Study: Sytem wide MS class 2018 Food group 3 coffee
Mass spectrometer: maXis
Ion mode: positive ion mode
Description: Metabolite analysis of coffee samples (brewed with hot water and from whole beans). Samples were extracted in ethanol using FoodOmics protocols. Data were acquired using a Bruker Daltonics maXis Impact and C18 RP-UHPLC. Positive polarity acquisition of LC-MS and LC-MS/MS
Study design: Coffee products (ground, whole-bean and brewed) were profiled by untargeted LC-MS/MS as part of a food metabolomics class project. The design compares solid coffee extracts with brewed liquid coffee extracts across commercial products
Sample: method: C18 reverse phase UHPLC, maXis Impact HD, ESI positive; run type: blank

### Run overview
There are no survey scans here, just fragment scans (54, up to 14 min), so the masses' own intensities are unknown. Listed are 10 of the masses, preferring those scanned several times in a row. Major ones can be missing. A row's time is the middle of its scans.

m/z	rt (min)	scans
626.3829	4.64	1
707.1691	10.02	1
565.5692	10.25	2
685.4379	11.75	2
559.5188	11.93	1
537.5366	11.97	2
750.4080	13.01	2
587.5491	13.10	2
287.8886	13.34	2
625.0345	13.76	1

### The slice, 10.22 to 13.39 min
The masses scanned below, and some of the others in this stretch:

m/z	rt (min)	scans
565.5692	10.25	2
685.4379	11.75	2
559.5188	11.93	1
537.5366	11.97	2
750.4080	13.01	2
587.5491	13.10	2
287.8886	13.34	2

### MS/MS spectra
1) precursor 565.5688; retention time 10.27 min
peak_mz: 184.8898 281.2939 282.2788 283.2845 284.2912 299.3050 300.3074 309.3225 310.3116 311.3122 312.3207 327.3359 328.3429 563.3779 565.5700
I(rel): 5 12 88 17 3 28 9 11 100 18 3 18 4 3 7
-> Ion formula probably C36H73N2O2+. The call may need more than this one scan. Estimated probability 0.73.
Chance of each structure for C36H72N2O2 [M+H]+: N-[2-(hexadecanoylamino)ethyl]octadecanamide, CCCCCCCCCCCCCCCCCC(=O)NCCNC(=O)CCCCCCCCCCCCCCC, p=10%; CCCCCCCCCCCCCCCC(=O)NCCN(CC)C(=O)CCCCCCCCCCCCCCC (in silico), p=4%; something else, p=86%
Peak assignments: 281.2939 C18H37N2+; 282.2788 C18H36NO+; 299.3050 C18H39N2O+; 327.3359 C20H43N2O+; 565.5700 precursor

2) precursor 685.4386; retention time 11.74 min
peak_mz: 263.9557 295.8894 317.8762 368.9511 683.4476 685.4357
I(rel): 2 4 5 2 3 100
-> Ion formula probably C42H63NaO4P+. This ion alone may not settle the call.

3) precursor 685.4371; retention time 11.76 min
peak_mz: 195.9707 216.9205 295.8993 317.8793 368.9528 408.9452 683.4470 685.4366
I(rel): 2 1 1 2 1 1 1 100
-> Ion formula C42H63NaO4P+; adduct and structure open. This ion alone may not settle the call.

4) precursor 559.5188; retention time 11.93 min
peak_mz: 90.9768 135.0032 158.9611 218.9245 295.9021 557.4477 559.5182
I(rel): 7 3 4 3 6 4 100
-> Ion formula C34H68N2NaO2+; adduct and structure open. This ion alone may not settle the call.

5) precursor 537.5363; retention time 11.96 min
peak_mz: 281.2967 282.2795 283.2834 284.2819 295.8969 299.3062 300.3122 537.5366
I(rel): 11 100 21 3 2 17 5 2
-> Tentatively N-[2-(hexadecanoylamino)ethyl]hexadecanamide, CCCCCCCCCCCCCCCC(=O)NCCNC(=O)CCCCCCCCCCCCCCC or a related isomer (C34H68N2O2, [M+H]+). Estimated probability 0.68. Likely class: Fatty Acyls.
Peak assignments: 282.2795 C18H36NO+; 299.3062 C18H39N2O+; 537.5366 precursor

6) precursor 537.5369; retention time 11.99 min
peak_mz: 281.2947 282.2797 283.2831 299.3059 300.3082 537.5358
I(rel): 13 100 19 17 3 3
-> Tentatively N-[2-(hexadecanoylamino)ethyl]hexadecanamide, CCCCCCCCCCCCCCCC(=O)NCCNC(=O)CCCCCCCCCCCCCCC or a related isomer (C34H68N2O2, [M+H]+). Estimated probability 0.68. Likely class: Fatty Acyls.
Peak assignments: 281.2947 C18H37N2+; 282.2797 C18H36NO+; 299.3059 C18H39N2O+; 537.5358 precursor

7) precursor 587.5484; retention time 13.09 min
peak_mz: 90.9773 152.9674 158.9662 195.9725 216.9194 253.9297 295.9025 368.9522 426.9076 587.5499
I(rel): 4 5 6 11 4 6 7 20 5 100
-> Reads as inorganic or metal-containing ion. Estimated probability 0.80.

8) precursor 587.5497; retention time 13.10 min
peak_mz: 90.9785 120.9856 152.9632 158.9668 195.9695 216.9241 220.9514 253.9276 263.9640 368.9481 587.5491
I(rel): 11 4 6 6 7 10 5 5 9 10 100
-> Reads as inorganic or metal-containing ion. Estimated probability 0.80.

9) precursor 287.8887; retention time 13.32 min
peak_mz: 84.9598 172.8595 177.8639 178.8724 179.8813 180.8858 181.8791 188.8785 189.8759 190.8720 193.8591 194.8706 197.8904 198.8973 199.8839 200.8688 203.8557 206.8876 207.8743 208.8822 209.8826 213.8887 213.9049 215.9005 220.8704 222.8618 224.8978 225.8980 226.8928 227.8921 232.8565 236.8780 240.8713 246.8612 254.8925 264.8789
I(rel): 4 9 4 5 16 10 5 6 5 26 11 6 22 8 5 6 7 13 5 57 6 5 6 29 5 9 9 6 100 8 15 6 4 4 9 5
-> Reads as inorganic or metal-containing ion. Estimated probability 0.80.

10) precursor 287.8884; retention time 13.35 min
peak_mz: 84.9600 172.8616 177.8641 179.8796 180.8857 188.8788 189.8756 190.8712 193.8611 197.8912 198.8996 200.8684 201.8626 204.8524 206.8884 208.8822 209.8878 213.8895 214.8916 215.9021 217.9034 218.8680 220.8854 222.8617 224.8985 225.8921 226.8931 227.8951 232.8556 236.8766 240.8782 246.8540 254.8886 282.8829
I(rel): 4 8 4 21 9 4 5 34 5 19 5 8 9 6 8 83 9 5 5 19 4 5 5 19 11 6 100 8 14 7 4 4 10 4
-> Reads as inorganic or metal-containing ion. Estimated probability 0.80.

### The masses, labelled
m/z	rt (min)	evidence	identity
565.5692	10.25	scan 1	tentatively C36H73N2O2+
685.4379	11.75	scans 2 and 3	tentatively C42H63NaO4P+
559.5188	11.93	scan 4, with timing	probably [M+Na]+ of the molecule that gives 537.5366 (tentatively N-[2-(hexadecanoylamino)ethyl]hexadecanamide or an isomer), usually a lab contaminant
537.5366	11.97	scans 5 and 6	tentatively N-[2-(hexadecanoylamino)ethyl]hexadecanamide or an isomer, C34H68N2O2 [M+H]+, usually a lab contaminant
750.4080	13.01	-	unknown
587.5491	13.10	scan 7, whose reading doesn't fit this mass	unknown
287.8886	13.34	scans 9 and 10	probably an inorganic or metal-containing ion

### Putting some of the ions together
- At 11.97 min, 2 masses probably come from one molecule, tentatively N-[2-(hexadecanoylamino)ethyl]hexadecanamide or an isomer (C34H68N2O2), usually a lab contaminant: 537.5366 [M+H]+ and 559.5188 [M+Na]+.